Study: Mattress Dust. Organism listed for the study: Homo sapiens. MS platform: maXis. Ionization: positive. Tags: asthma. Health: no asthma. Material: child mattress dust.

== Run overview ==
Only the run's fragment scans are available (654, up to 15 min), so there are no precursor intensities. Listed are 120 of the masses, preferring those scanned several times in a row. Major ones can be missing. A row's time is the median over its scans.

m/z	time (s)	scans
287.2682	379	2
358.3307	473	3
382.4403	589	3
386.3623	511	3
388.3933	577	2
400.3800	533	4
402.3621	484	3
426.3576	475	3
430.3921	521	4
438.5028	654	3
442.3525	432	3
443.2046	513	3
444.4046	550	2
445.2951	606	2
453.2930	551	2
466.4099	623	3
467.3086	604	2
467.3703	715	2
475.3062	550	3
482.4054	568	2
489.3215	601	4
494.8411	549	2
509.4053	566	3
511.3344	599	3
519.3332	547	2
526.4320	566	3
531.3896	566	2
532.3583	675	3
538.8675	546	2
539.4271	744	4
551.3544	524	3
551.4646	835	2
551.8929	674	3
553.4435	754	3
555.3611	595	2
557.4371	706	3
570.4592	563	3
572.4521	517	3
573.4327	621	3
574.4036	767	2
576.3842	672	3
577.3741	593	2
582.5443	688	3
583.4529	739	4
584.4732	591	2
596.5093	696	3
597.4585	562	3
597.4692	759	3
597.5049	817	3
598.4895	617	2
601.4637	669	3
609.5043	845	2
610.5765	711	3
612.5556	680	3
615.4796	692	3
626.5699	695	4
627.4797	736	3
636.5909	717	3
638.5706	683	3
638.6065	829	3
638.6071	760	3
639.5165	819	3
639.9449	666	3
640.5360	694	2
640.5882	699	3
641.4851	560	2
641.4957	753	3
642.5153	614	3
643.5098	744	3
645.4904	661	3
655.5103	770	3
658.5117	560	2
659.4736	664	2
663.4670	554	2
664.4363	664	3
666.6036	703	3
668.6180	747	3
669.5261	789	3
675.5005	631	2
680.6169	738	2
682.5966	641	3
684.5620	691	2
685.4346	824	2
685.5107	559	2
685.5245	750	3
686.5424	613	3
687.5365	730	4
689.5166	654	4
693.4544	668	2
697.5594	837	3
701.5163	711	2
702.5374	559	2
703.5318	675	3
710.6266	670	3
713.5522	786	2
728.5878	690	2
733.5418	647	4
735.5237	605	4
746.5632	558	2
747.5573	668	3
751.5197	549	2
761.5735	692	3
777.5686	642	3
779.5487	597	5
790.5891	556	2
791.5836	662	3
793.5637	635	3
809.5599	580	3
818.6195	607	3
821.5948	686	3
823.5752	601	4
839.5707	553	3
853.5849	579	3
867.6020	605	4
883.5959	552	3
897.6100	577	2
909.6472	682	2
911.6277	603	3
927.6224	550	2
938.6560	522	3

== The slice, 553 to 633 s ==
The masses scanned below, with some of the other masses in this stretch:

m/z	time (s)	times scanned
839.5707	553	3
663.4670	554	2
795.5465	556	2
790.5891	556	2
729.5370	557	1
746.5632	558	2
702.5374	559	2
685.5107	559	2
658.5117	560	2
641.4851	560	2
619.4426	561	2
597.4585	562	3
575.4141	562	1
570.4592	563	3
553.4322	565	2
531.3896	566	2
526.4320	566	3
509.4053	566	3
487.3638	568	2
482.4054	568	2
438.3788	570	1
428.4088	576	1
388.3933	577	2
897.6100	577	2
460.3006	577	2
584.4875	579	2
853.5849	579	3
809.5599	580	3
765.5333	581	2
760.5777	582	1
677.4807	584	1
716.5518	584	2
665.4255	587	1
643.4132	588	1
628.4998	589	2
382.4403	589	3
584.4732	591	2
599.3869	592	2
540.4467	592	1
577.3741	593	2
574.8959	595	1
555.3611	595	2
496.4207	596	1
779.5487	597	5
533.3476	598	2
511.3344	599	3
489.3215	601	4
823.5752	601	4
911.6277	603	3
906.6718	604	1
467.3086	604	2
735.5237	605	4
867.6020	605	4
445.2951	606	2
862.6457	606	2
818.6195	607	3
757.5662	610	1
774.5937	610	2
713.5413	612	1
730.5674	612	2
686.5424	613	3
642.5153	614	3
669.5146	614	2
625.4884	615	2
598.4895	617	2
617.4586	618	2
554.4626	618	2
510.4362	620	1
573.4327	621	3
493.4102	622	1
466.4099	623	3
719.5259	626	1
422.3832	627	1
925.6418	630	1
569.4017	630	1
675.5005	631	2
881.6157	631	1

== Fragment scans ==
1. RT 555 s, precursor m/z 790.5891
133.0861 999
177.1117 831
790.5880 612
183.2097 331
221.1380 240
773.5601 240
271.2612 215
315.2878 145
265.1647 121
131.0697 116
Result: Ion formula probably C39H84NO14+.
Candidates for C39H80O14 [M+NH4]+, with the chance of each: CCCCCCCCCCCCCOCCOCCOCCOCCOCCOCCOCCOCCOCCOCCOCCOCCOCCO 22%; CC(C)CCCCCCCCCCOCCOCCOCCOCCOCCOCCOCCOCCOCCOCCOCCOCCOCCO 4%; not listed 74%
Annotated peaks: m/z 790.5880 precursor; m/z 773.5601 C39H81O14+; m/z 315.2878 C19H39O3+; m/z 271.2612 C17H35O2+; m/z 265.1647 C12H25O6+; m/z 221.1380 C10H21O5+; m/z 183.2097 C13H27+; m/z 177.1117 C8H17O4+; m/z 133.0861 C6H13O3+; m/z 131.0697 C6H11O3+

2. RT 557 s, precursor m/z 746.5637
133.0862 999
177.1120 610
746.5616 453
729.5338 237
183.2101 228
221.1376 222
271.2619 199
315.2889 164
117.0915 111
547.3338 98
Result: Ion formula probably C37H80NO13+.
Candidates for C37H76O13 [M+NH4]+, with the chance of each: CCCCCCCCCCCCCOCCOCCOCCOCCOCCOCCOCCOCCOCCOCCOCCOCCO 28%; CC(C)CCCCCCCCCCOCCOCCOCCOCCOCCOCCOCCOCCOCCOCCOCCOCCO 4%; CCCCCCC(CCCCC)COCCOCCOCCOCCOCCOCCOCCOCCOCCOCCOCCOCCO 3%; not listed 65%
Annotated peaks: m/z 746.5616 precursor; m/z 729.5338 C37H77O13+; m/z 547.3338 C24H51O13+; m/z 315.2889 C19H39O3+; m/z 271.2619 C17H35O2+; m/z 221.1376 C10H21O5+; m/z 183.2101 C13H27+; m/z 177.1120 C8H17O4+; m/z 133.0862 C6H13O3+; m/z 117.0915 C6H13O2+

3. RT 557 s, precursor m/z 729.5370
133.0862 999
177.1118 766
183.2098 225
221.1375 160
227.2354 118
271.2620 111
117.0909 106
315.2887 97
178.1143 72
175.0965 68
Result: Tentatively CCCCCCCCCCCCCOCCOCCOCCOCCOCCOCCOCCOCCOCCOCCOCCOCCO or a related isomer (C37H76O13, [M+H]+). Class: Organooxygen compounds.
Candidates for C37H76O13 [M+H]+, with the chance of each: CCCCCCCCCCCCCOCCOCCOCCOCCOCCOCCOCCOCCOCCOCCOCCOCCO 36%; CC(C)CCCCCCCCCCOCCOCCOCCOCCOCCOCCOCCOCCOCCOCCOCCOCCO 6%; CCCCCCC(CCCCC)COCCOCCOCCOCCOCCOCCOCCOCCOCCOCCOCCOCCO 5%; CCCCCCCC(CCCCC)OCCOCCOCCOCCOCCOCCOCCOCCOCCOCCOCCOCCO 4%; not listed 49%
Annotated peaks: m/z 315.2887 C19H39O3+; m/z 271.2620 C17H35O2+; m/z 227.2354 C15H31O+; m/z 221.1375 C10H21O5+; m/z 183.2098 C13H27+; m/z 177.1118 C8H17O4+; m/z 175.0965 C8H15O4+; m/z 133.0862 C6H13O3+; m/z 117.0909 C6H13O2+

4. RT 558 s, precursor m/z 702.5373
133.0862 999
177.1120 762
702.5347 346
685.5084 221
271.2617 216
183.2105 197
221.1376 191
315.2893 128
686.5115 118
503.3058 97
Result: Ion C35H76NO12+, likely [M+NH4]+ of C35H72O12; structure open. Class: Organooxygen compounds.
Candidates for C35H72O12 [M+NH4]+, with the chance of each: CCCCCCCCCCCCCOCCOCCOCCOCCOCCOCCOCCOCCOCCOCCOCCO 32%; CC(C)CCCCCCCCCCOCCOCCOCCOCCOCCOCCOCCOCCOCCOCCOCCO 4%; not listed 64%
Annotated peaks: m/z 702.5347 precursor; m/z 686.5115 C34H72NO12+; m/z 685.5084 C35H73O12+; m/z 503.3058 C22H47O12+; m/z 315.2893 C19H39O3+; m/z 271.2617 C17H35O2+; m/z 221.1376 C10H21O5+; m/z 183.2105 C13H27+; m/z 177.1120 C8H17O4+; m/z 133.0862 C6H13O3+

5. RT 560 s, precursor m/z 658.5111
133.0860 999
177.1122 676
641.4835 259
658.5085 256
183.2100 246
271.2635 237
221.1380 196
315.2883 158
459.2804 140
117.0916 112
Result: Tentatively C13-Alcohol-10-ethoxylate, CCCCCCCCCCCCCOCCOCCOCCOCCOCCOCCOCCOCCOCCOCCO or a related isomer (C33H68O11, [M+NH4]+). Class: Organooxygen compounds.
Candidates for C33H68O11 [M+NH4]+, with the chance of each: C13-Alcohol-10-ethoxylate, CCCCCCCCCCCCCOCCOCCOCCOCCOCCOCCOCCOCCOCCOCCO 41%; CC(C)CCCCCCCCCCOCCOCCOCCOCCOCCOCCOCCOCCOCCOCCO 4%; not listed 55%
Annotated peaks: m/z 658.5085 precursor; m/z 641.4835 C33H69O11+; m/z 459.2804 C20H43O11+; m/z 315.2883 C19H39O3+; m/z 271.2635 C17H35O2+; m/z 221.1380 C10H21O5+; m/z 183.2100 C13H27+; m/z 177.1122 C8H17O4+; m/z 133.0860 C6H13O3+; m/z 117.0916 C6H13O2+

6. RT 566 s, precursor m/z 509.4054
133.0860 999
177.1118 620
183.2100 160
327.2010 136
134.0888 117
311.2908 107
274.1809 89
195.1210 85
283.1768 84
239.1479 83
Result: Ion C27H57O8+, likely [M+H]+ of C27H56O8; structure open.
Candidates for C27H56O8 [M+H]+, with the chance of each: CCCCCCCCCCCCCOCCOCCOCCOCCOCCOCCOCCO 10%; CC(C)CCCCCCCCCCOCCOCCOCCOCCOCCOCCOCCO 3%; not listed 87%
Annotated peaks: m/z 327.2010 C14H31O8+; m/z 283.1768 C12H27O7+; m/z 239.1479 C10H23O6+; m/z 195.1210 C8H19O5+; m/z 183.2100 C13H27+

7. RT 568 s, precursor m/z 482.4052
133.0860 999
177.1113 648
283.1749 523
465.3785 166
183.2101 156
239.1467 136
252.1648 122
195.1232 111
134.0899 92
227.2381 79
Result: Ion C25H56NO7+, likely [M+NH4]+ of C25H52O7; structure open.
Candidates for C25H52O7 [M+NH4]+, with the chance of each: CCCCCCCCCCCCCOCCOCCOCCOCCOCCOCCO 24%; CCCCCCCCCCCC(C)OCCOCCOCCOCCOCCOCCO (in silico) 8%; not listed 68%
Annotated peaks: m/z 465.3785 C25H53O7+; m/z 283.1749 C12H27O7+; m/z 239.1467 C10H23O6+; m/z 227.2381 C15H31O+; m/z 195.1232 C8H19O5+; m/z 183.2101 C13H27+

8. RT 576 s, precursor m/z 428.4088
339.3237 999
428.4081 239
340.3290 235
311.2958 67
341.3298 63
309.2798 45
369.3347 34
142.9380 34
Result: Ion C26H54NO3+, likely [M]+ of C26H54NO3; structure open.
Candidates for C26H54NO3 [M]+, with the chance of each: CCCCCCCCCCCCCCCCCCCC(=O)OCC[N+](C)(C)CCO (in silico) 17%; not listed 83%
Annotated peaks: m/z 428.4081 precursor; m/z 339.3237 C22H43O2+; m/z 311.2958 C20H39O2+

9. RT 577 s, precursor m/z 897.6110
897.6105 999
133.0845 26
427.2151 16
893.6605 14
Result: Ion C44H90NaO16+, likely [M+Na]+ of C44H90O16; structure open. Class: Organooxygen compounds. This ion alone may not settle the call.
Annotated peaks: m/z 897.6105 precursor; m/z 133.0845 C6H13O3+

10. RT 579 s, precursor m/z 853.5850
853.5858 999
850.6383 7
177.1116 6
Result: Ion formula C42H86NaO15+; adduct and structure open. This ion alone may not settle the call.

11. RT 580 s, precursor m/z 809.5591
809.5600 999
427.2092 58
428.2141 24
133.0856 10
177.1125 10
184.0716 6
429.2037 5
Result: Ion C40H82NaO14+, likely [M+Na]+ of C40H82O14; structure open. This ion alone may not settle the call.
Annotated peaks: m/z 809.5600 precursor; m/z 177.1125 C8H17O4+; m/z 133.0856 C6H13O3+

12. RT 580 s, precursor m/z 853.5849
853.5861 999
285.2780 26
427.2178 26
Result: Ion C42H86NaO15+, likely [M+Na]+ of C42H86O15; structure open. This ion alone may not settle the call.
Annotated peaks: m/z 853.5861 precursor; m/z 427.2178 C18H35O11+; m/z 285.2780 C18H37O2+

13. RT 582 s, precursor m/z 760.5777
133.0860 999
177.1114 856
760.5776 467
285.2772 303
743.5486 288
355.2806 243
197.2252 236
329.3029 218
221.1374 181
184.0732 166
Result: Tentatively CCCCCCCCCCCCCCOCCOCCOCCOCCOCCOCCOCCOCCOCCOCCOCCOCCO or a related isomer (C38H78O13, [M+NH4]+).
Candidates for C38H78O13 [M+NH4]+, with the chance of each: CCCCCCCCCCCCCCOCCOCCOCCOCCOCCOCCOCCOCCOCCOCCOCCOCCO 38%; not listed 62%
Annotated peaks: m/z 760.5776 precursor; m/z 743.5486 C38H79O13+; m/z 355.2806 C21H39O4+; m/z 329.3029 C20H41O3+; m/z 285.2772 C18H37O2+; m/z 221.1374 C10H21O5+; m/z 197.2252 C14H29+; m/z 177.1114 C8H17O4+; m/z 133.0860 C6H13O3+

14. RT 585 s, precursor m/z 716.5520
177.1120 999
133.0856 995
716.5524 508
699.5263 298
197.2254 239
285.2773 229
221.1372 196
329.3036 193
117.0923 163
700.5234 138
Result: Ion C36H78NO12+, likely [M+NH4]+ of C36H74O12; structure open. Class: Organooxygen compounds.
Candidates for C36H74O12 [M+NH4]+, with the chance of each: CCCCCCCCCCCCCCOCCOCCOCCOCCOCCOCCOCCOCCOCCOCCOCCO 43%; not listed 57%
Annotated peaks: m/z 716.5524 precursor; m/z 700.5234 C35H74NO12+; m/z 699.5263 C36H75O12+; m/z 329.3036 C20H41O3+; m/z 285.2773 C18H37O2+; m/z 221.1372 C10H21O5+; m/z 197.2254 C14H29+; m/z 177.1120 C8H17O4+; m/z 133.0856 C6H13O3+; m/z 117.0923 C6H13O2+

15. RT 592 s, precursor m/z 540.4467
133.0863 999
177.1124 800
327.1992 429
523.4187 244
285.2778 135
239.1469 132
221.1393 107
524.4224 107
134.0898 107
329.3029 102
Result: Ion C28H62NO8+, likely [M+NH4]+ of C28H58O8; structure open. Class: Organooxygen compounds. This scan alone may not settle the call.
Candidates for C28H58O8 [M+NH4]+, with the chance of each: CCCCCCCCCCCCCCOCCOCCOCCOCCOCCOCCOCCO 44%; not listed 56%
Annotated peaks: m/z 523.4187 C28H59O8+; m/z 327.1992 C14H31O8+; m/z 285.2778 C18H37O2+; m/z 239.1469 C10H23O6+

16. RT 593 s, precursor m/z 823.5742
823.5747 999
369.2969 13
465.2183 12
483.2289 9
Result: Ion C41H84NaO14+, likely [M+Na]+ of C41H84O14; structure open. Class: Organooxygen compounds. This ion alone may not settle the call.
Annotated peaks: m/z 823.5747 precursor; m/z 465.2183 C17H37O14+

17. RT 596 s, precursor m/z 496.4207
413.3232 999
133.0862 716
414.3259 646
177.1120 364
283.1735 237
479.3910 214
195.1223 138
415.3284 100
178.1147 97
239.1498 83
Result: Ion formula C26H58NO7+; adduct and structure open.

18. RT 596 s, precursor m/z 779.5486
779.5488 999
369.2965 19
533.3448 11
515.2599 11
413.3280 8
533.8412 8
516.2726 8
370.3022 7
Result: Ion formula probably C39H80NaO13+. This ion alone may not settle the call.

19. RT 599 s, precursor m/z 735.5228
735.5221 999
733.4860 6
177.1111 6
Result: Ion formula C37H76NaO12+; adduct and structure open. This ion alone may not settle the call.

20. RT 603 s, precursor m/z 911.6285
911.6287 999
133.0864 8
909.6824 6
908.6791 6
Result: Ion formula C45H92NaO16+; adduct and structure open. This ion alone may not settle the call.

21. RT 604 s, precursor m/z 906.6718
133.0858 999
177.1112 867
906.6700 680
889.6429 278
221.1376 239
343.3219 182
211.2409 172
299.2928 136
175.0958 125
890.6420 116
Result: Tentatively CCCCCCCCCCCCCCCOCCOCCOCCOCCOCCOCCOCCOCCOCCOCCOCCOCCOCCOCCOCCO or a related isomer (C45H92O16, [M+NH4]+). Class: Organooxygen compounds.
Annotated peaks: m/z 906.6700 precursor; m/z 890.6420 C44H92NO16+; m/z 889.6429 C45H93O16+; m/z 343.3219 C21H43O3+; m/z 299.2928 C19H39O2+; m/z 221.1376 C10H21O5+; m/z 211.2409 C15H31+; m/z 177.1112 C8H17O4+; m/z 175.0958 C8H15O4+; m/z 133.0858 C6H13O3+

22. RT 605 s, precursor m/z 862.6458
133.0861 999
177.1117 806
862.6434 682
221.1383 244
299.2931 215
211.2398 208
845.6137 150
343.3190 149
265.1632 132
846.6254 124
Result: Tentatively CCCCCCCCCCCCCCCOCCOCCOCCOCCOCCOCCOCCOCCOCCOCCOCCOCCOCCOCCO or a related isomer (C43H88O15, [M+NH4]+). Class: Organooxygen compounds.
Candidates for C43H88O15 [M+NH4]+, with the chance of each: CCCCCCCCCCCCCCCOCCOCCOCCOCCOCCOCCOCCOCCOCCOCCOCCOCCOCCOCCO 29%; not listed 71%
Annotated peaks: m/z 862.6434 precursor; m/z 845.6137 C43H89O15+; m/z 343.3190 C21H43O3+; m/z 299.2931 C19H39O2+; m/z 265.1632 C12H25O6+; m/z 221.1383 C10H21O5+; m/z 211.2398 C15H31+; m/z 177.1117 C8H17O4+; m/z 133.0861 C6H13O3+

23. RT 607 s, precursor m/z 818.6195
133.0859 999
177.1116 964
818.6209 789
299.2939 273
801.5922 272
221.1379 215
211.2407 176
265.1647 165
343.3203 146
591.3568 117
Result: Tentatively CCCCCCCCCCCCCCCOCCOCCOCCOCCOCCOCCOCCOCCOCCOCCOCCOCCOCCO or a related isomer (C41H84O14, [M+NH4]+). Class: Organooxygen compounds.
Candidates for C41H84O14 [M+NH4]+, with the chance of each: CCCCCCCCCCCCCCCOCCOCCOCCOCCOCCOCCOCCOCCOCCOCCOCCOCCOCCO 38%; not listed 62%
Annotated peaks: m/z 818.6209 precursor; m/z 801.5922 C41H85O14+; m/z 591.3568 C26H55O14+; m/z 343.3203 C21H43O3+; m/z 299.2939 C19H39O2+; m/z 265.1647 C12H25O6+; m/z 221.1379 C10H21O5+; m/z 211.2407 C15H31+; m/z 177.1116 C8H17O4+; m/z 133.0859 C6H13O3+

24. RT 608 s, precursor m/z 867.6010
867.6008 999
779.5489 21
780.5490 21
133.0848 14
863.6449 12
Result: Appears at about the same time as scan 22, and together they fit one molecule, C43H88O15, as [M+NH4]+ there and [M+Na]+ here. Tentatively CCCCCCCCCCCCCCCOCCOCCOCCOCCOCCOCCOCCOCCOCCOCCOCCOCCOCCOCCO or a related isomer (C43H88O15, [M+Na]+). This scan alone may not settle the call.
Annotated peaks: m/z 867.6008 precursor; m/z 133.0848 C6H13O3+

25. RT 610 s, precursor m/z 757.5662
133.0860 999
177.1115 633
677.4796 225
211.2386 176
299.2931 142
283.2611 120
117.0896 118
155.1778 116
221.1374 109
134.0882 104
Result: Ion C39H81O13+, likely [M+H]+ of C39H80O13; structure open.
Candidates for C39H80O13 [M+H]+, with the chance of each: CCCCCCCCCCCCCCCOCCOCCOCCOCCOCCOCCOCCOCCOCCOCCOCCOCCO 20%; not listed 80%
Annotated peaks: m/z 677.4796 C36H69O11+; m/z 299.2931 C19H39O2+; m/z 283.2611 C18H35O2+; m/z 221.1374 C10H21O5+; m/z 177.1115 C8H17O4+; m/z 155.1778 C11H23+; m/z 133.0860 C6H13O3+; m/z 117.0896 C6H13O2+

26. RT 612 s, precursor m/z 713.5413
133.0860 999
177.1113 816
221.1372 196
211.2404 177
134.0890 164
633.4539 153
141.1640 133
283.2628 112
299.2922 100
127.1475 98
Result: Ion C37H77O12+, likely [M+H]+ of C37H76O12; structure open.
Candidates for C37H76O12 [M+H]+, with the chance of each: CCCCCCCCCCCCCCCOCCOCCOCCOCCOCCOCCOCCOCCOCCOCCOCCO 43%; not listed 57%
Annotated peaks: m/z 633.4539 C34H65O10+; m/z 299.2922 C19H39O2+; m/z 283.2628 C18H35O2+; m/z 221.1372 C10H21O5+; m/z 211.2404 C15H31+; m/z 177.1113 C8H17O4+; m/z 141.1640 C10H21+; m/z 133.0860 C6H13O3+; m/z 127.1475 C9H19+

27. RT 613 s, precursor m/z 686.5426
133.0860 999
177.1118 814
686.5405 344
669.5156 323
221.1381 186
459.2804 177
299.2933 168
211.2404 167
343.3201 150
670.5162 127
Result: Ion C35H76NO11+, likely [M+NH4]+ of C35H72O11; structure open.
Candidates for C35H72O11 [M+NH4]+, with the chance of each: CCCCCCCCCCCCCCCOCCOCCOCCOCCOCCOCCOCCOCCOCCOCCO 45%; not listed 55%
Annotated peaks: m/z 686.5405 precursor; m/z 669.5156 C35H73O11+; m/z 459.2804 C20H43O11+; m/z 343.3201 C21H43O3+; m/z 299.2933 C19H39O2+; m/z 221.1381 C10H21O5+; m/z 211.2404 C15H31+; m/z 177.1118 C8H17O4+; m/z 133.0860 C6H13O3+

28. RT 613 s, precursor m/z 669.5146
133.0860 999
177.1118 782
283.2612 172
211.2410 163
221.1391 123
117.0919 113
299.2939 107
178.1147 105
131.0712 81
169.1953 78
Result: Appears at about the same time as scan 27, and together they fit one molecule, C35H72O11, as [M+NH4]+ there and [M+H]+ here. So this ion is probably C35H73O11+.
Candidates for C35H72O11 [M+H]+, with the chance of each: CCCCCCCCCCCCCCCOCCOCCOCCOCCOCCOCCOCCOCCOCCOCCO 37%; not listed 63%
Annotated peaks: m/z 299.2939 C19H39O2+; m/z 283.2612 C18H35O2+; m/z 221.1391 C10H21O5+; m/z 211.2410 C15H31+; m/z 177.1118 C8H17O4+; m/z 169.1953 C12H25+; m/z 133.0860 C6H13O3+; m/z 131.0712 C6H11O3+; m/z 117.0919 C6H13O2+

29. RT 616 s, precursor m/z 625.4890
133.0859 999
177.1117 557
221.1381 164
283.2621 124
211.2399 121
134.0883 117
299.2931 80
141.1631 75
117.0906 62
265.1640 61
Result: Ion C33H69O10+, likely [M+H]+ of C33H68O10; structure open.
Candidates for C33H68O10 [M+H]+, with the chance of each: CCCCCCCCCCCCCCCOCCOCCOCCOCCOCCOCCOCCOCCOCCO 53%; not listed 47%
Annotated peaks: m/z 299.2931 C19H39O2+; m/z 283.2621 C18H35O2+; m/z 265.1640 C12H25O6+; m/z 221.1381 C10H21O5+; m/z 211.2399 C15H31+; m/z 177.1117 C8H17O4+; m/z 141.1631 C10H21+; m/z 133.0859 C6H13O3+; m/z 117.0906 C6H13O2+

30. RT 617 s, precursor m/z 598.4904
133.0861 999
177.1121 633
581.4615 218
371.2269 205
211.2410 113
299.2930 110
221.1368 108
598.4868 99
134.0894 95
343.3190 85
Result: Tentatively CCCCCCCCCCCCCCCOCCOCCOCCOCCOCCOCCOCCOCCO or a related isomer (C31H64O9, [M+NH4]+). Class: Organooxygen compounds.
Candidates for C31H64O9 [M+NH4]+, with the chance of each: CCCCCCCCCCCCCCCOCCOCCOCCOCCOCCOCCOCCOCCO 41%; not listed 59%
Annotated peaks: m/z 598.4868 precursor; m/z 581.4615 C31H65O9+; m/z 371.2269 C16H35O9+; m/z 299.2930 C19H39O2+; m/z 211.2410 C15H31+

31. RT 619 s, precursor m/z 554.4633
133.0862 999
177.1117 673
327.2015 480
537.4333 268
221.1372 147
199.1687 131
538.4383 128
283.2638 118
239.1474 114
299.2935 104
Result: Tentatively CCCCCCCCCCCCCCCOCCOCCOCCOCCOCCOCCOCCO or a related isomer (C29H60O8, [M+NH4]+).
Annotated peaks: m/z 537.4333 C29H61O8+; m/z 327.2015 C14H31O8+; m/z 299.2935 C19H39O2+; m/z 283.2638 C18H35O2+; m/z 239.1474 C10H23O6+; m/z 199.1687 C12H23O2+

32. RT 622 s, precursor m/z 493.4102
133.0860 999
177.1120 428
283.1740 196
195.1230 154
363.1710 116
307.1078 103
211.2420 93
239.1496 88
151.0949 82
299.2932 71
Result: Ion C27H57O7+, likely [M+H]+ of C27H56O7; structure open.
Candidates for C27H56O7 [M+H]+, with the chance of each: CCCCCCCCCCCCCCCOCCOCCOCCOCCOCCOCCO 46%; not listed 54%
Annotated peaks: m/z 299.2932 C19H39O2+; m/z 283.1740 C12H27O7+; m/z 239.1496 C10H23O6+; m/z 211.2420 C15H31+; m/z 195.1230 C8H19O5+; m/z 151.0949 C6H15O4+

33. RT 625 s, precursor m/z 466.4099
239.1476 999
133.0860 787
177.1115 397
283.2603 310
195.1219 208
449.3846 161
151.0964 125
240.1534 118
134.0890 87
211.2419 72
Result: Tentatively CCCCCCCCCCCCCCCOCCOCCOCCOCCOCCO or a related isomer (C25H52O6, [M+NH4]+). Class: Organooxygen compounds.
Annotated peaks: m/z 449.3846 C25H53O6+; m/z 239.1476 C10H23O6+; m/z 211.2419 C15H31+; m/z 195.1219 C8H19O5+; m/z 151.0964 C6H15O4+

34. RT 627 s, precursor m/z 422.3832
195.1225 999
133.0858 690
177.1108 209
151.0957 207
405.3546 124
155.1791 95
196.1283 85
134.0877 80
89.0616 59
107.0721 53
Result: Tentatively 2-[2-[2-(2-pentadecoxyethoxy)ethoxy]ethoxy]ethanol, CCCCCCCCCCCCCCCOCCOCCOCCOCCO or a related isomer (C23H48O5, [M+NH4]+). Class: Organooxygen compounds.
Annotated peaks: m/z 405.3546 C23H49O5+; m/z 195.1225 C8H19O5+; m/z 155.1791 C11H23+; m/z 151.0957 C6H15O4+

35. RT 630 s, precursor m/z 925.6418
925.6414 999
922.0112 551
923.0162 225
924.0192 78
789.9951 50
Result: Ion formula C46H94NaO16+; adduct and structure open. This ion alone may not settle the call.

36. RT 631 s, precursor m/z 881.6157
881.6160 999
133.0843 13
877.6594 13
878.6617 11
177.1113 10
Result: Ion formula C44H90NaO15+; adduct and structure open. This ion alone may not settle the call.

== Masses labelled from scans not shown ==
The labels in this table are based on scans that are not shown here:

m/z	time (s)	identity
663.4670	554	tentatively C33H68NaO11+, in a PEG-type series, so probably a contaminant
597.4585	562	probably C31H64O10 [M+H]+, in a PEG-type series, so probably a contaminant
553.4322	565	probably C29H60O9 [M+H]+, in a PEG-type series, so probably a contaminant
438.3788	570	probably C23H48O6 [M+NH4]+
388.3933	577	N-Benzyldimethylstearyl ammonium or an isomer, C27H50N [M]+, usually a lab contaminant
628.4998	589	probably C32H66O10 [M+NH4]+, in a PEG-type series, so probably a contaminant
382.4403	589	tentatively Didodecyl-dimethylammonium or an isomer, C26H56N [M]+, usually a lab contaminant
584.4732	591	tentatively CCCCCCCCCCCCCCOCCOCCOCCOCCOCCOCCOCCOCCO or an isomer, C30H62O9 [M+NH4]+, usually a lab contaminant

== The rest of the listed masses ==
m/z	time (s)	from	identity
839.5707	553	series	probably a PEG-type polymer or detergent, one of a series 44.026 Da apart in neutral mass
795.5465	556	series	probably a PEG-type polymer or detergent, one of a series 44.026 Da apart in neutral mass
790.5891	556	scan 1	tentatively C39H84NO14+
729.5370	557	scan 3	tentatively CCCCCCCCCCCCCOCCOCCOCCOCCOCCOCCOCCOCCOCCOCCOCCOCCO or an isomer, C37H76O13 [M+H]+, usually a lab contaminant
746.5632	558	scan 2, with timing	probably [M+NH4]+ of the molecule that gives 729.5370 (C37H76O13), usually a lab contaminant
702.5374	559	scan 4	probably C35H72O12 [M+NH4]+
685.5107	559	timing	probably [M+H]+ of the molecule that gives 702.5374 (C35H72O12)
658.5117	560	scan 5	tentatively C13-Alcohol-10-ethoxylate or an isomer, C33H68O11 [M+NH4]+, usually a lab contaminant
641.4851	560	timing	probably [M+H]+ of the molecule that gives 658.5117 (tentatively C13-Alcohol-10-ethoxylate or an isomer), usually a lab contaminant
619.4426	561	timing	probably [M+Na]+ of the molecule that gives 597.4585 (C31H64O10), in a PEG-type series, so probably a contaminant
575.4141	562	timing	probably [M+Na]+ of the molecule that gives 553.4322 (C29H60O9), in a PEG-type series, so probably a contaminant
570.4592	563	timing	probably [M+NH4]+ of the molecule that gives 553.4322 (C29H60O9), in a PEG-type series, so probably a contaminant
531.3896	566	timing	probably [M+Na]+ of the molecule that gives 509.4053 (C27H56O8), in a PEG-type series, so probably a contaminant
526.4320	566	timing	probably [M+NH4]+ of the molecule that gives 509.4053 (C27H56O8), in a PEG-type series, so probably a contaminant
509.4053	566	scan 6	probably C27H56O8 [M+H]+, in a PEG-type series, so probably a contaminant
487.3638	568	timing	probably [M+Na]+ of the molecule that gives 482.4054 (C25H52O7)
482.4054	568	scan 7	probably C25H52O7 [M+NH4]+
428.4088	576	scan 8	probably C26H54NO3 [M]+
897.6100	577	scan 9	probably C44H90O16 [M+Na]+
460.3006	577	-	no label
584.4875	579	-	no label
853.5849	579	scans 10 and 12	probably C42H86O15 [M+Na]+
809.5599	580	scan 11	probably C40H82O14 [M+Na]+
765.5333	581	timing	probably [M+Na]+ of the molecule that gives 760.5777 (C38H78O13), usually a lab contaminant
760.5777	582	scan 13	tentatively CCCCCCCCCCCCCCOCCOCCOCCOCCOCCOCCOCCOCCOCCOCCOCCOCCO or an isomer, C38H78O13 [M+NH4]+, usually a lab contaminant
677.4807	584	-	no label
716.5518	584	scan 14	probably C36H74O12 [M+NH4]+, in a PEG-type series, so probably a contaminant
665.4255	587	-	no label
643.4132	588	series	probably a PEG-type polymer or detergent, one of a series 44.026 Da apart in neutral mass
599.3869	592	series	probably a PEG-type polymer or detergent, one of a series 44.026 Da apart in neutral mass
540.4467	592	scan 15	probably C28H58O8 [M+NH4]+, in a PEG-type series, so probably a contaminant
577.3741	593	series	probably a PEG-type polymer or detergent, one of a series 44.026 Da apart in neutral mass
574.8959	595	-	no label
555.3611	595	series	probably a PEG-type polymer or detergent, one of a series 44.026 Da apart in neutral mass
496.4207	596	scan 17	probably C26H58NO7+, in a PEG-type series, so probably a contaminant
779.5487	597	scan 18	tentatively C39H80NaO13+
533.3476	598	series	probably a PEG-type polymer or detergent, one of a series 44.026 Da apart in neutral mass
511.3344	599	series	probably a PEG-type polymer or detergent, one of a series 44.026 Da apart in neutral mass
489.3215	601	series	probably a PEG-type polymer or detergent, one of a series 44.026 Da apart in neutral mass
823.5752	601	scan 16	probably C41H84O14 [M+Na]+
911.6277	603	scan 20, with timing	probably [M+Na]+ of the molecule that gives 906.6718 (C45H92O16), usually a lab contaminant
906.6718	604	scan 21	tentatively CCCCCCCCCCCCCCCOCCOCCOCCOCCOCCOCCOCCOCCOCCOCCOCCOCCOCCOCCOCCO or an isomer, C45H92O16 [M+NH4]+, usually a lab contaminant
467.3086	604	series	probably a PEG-type polymer or detergent, one of a series 44.026 Da apart in neutral mass
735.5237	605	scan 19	probably C37H76NaO12+
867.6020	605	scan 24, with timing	probably [M+Na]+ of the molecule that gives 862.6457 (C43H88O15), usually a lab contaminant
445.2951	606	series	probably a PEG-type polymer or detergent, one of a series 44.026 Da apart in neutral mass
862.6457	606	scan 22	tentatively CCCCCCCCCCCCCCCOCCOCCOCCOCCOCCOCCOCCOCCOCCOCCOCCOCCOCCOCCO or an isomer, C43H88O15 [M+NH4]+, usually a lab contaminant
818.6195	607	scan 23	tentatively CCCCCCCCCCCCCCCOCCOCCOCCOCCOCCOCCOCCOCCOCCOCCOCCOCCOCCO or an isomer, C41H84O14 [M+NH4]+, usually a lab contaminant
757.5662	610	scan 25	probably C39H80O13 [M+H]+
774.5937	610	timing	probably [M+NH4]+ of the molecule that gives 757.5662 (C39H80O13)
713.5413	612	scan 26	probably C37H76O12 [M+H]+
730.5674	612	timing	probably [M+NH4]+ of the molecule that gives 713.5413 (C37H76O12)
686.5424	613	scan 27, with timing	probably [M+NH4]+ of the molecule that gives 669.5146 (C35H72O11)
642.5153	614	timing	probably [M+NH4]+ of the molecule that gives 625.4884 (C33H68O10)
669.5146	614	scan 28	probably C35H72O11 [M+H]+
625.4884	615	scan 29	probably C33H68O10 [M+H]+
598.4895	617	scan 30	tentatively CCCCCCCCCCCCCCCOCCOCCOCCOCCOCCOCCOCCOCCO or an isomer, C31H64O9 [M+NH4]+, usually a lab contaminant
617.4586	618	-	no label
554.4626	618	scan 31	tentatively CCCCCCCCCCCCCCCOCCOCCOCCOCCOCCOCCOCCO or an isomer, C29H60O8 [M+NH4]+, usually a lab contaminant
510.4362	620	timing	probably [M+NH4]+ of the molecule that gives 493.4102 (C27H56O7)
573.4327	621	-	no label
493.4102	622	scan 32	probably C27H56O7 [M+H]+
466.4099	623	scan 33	tentatively CCCCCCCCCCCCCCCOCCOCCOCCOCCOCCO or an isomer, C25H52O6 [M+NH4]+, usually a lab contaminant
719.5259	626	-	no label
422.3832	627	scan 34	tentatively 2-[2-[2-(2-pentadecoxyethoxy)ethoxy]ethoxy]ethanol or an isomer, C23H48O5 [M+NH4]+, usually a lab contaminant
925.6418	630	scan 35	probably C46H94NaO16+
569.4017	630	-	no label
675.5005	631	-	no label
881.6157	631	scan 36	probably C44H90NaO15+

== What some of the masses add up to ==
- At 557 s, 2 masses probably come from one molecule, tentatively CCCCCCCCCCCCCOCCOCCOCCOCCOCCOCCOCCOCCOCCOCCOCCOCCO or an isomer (C37H76O13), usually a lab contaminant: 729.5370 [M+H]+ and 746.5632 [M+NH4]+.
- At 559 s, 2 masses probably come from one molecule, C35H72O12: 702.5374 [M+NH4]+ and 685.5107 [M+H]+.
- At 560 s, 2 masses probably come from one molecule, tentatively C13-Alcohol-10-ethoxylate or an isomer (C33H68O11), usually a lab contaminant: 658.5117 [M+NH4]+ and 641.4851 [M+H]+.
- At 562 s, 2 masses probably come from one molecule, C31H64O10, in a PEG-type series, so probably a contaminant: 597.4585 [M+H]+ and 619.4426 [M+Na]+.
- At 565 s, 3 masses probably come from one molecule, C29H60O9, in a PEG-type series, so probably a contaminant: 553.4322 [M+H]+, 575.4141 [M+Na]+ and 570.4592 [M+NH4]+.
- At 566 s, 3 masses probably come from one molecule, C27H56O8, in a PEG-type series, so probably a contaminant: 509.4053 [M+H]+, 531.3896 [M+Na]+ and 526.4320 [M+NH4]+.
- At 568 s, 2 masses probably come from one molecule, C25H52O7: 482.4054 [M+NH4]+ and 487.3638 [M+Na]+.
- At 582 s, 2 masses probably come from one molecule, tentatively CCCCCCCCCCCCCCOCCOCCOCCOCCOCCOCCOCCOCCOCCOCCOCCOCCO or an isomer (C38H78O13), usually a lab contaminant: 760.5777 [M+NH4]+ and 765.5333 [M+Na]+.
- At 604 s, 2 masses probably come from one molecule, tentatively CCCCCCCCCCCCCCCOCCOCCOCCOCCOCCOCCOCCOCCOCCOCCOCCOCCOCCOCCOCCO or an isomer (C45H92O16), usually a lab contaminant: 906.6718 [M+NH4]+ and 911.6277 [M+Na]+.
- At 606 s, 2 masses probably come from one molecule, tentatively CCCCCCCCCCCCCCCOCCOCCOCCOCCOCCOCCOCCOCCOCCOCCOCCOCCOCCOCCO or an isomer (C43H88O15), usually a lab contaminant: 862.6457 [M+NH4]+ and 867.6020 [M+Na]+.
- At 610 s, 2 masses probably come from one molecule, C39H80O13: 757.5662 [M+H]+ and 774.5937 [M+NH4]+.
- At 612 s, 2 masses probably come from one molecule, C37H76O12: 713.5413 [M+H]+ and 730.5674 [M+NH4]+.
- At 614 s, 2 masses probably come from one molecule, C35H72O11: 669.5146 [M+H]+ and 686.5424 [M+NH4]+.
- At 615 s, 2 masses probably come from one molecule, C33H68O10: 625.4884 [M+H]+ and 642.5153 [M+NH4]+.
- At 622 s, 2 masses probably come from one molecule, C27H56O7: 493.4102 [M+H]+ and 510.4362 [M+NH4]+.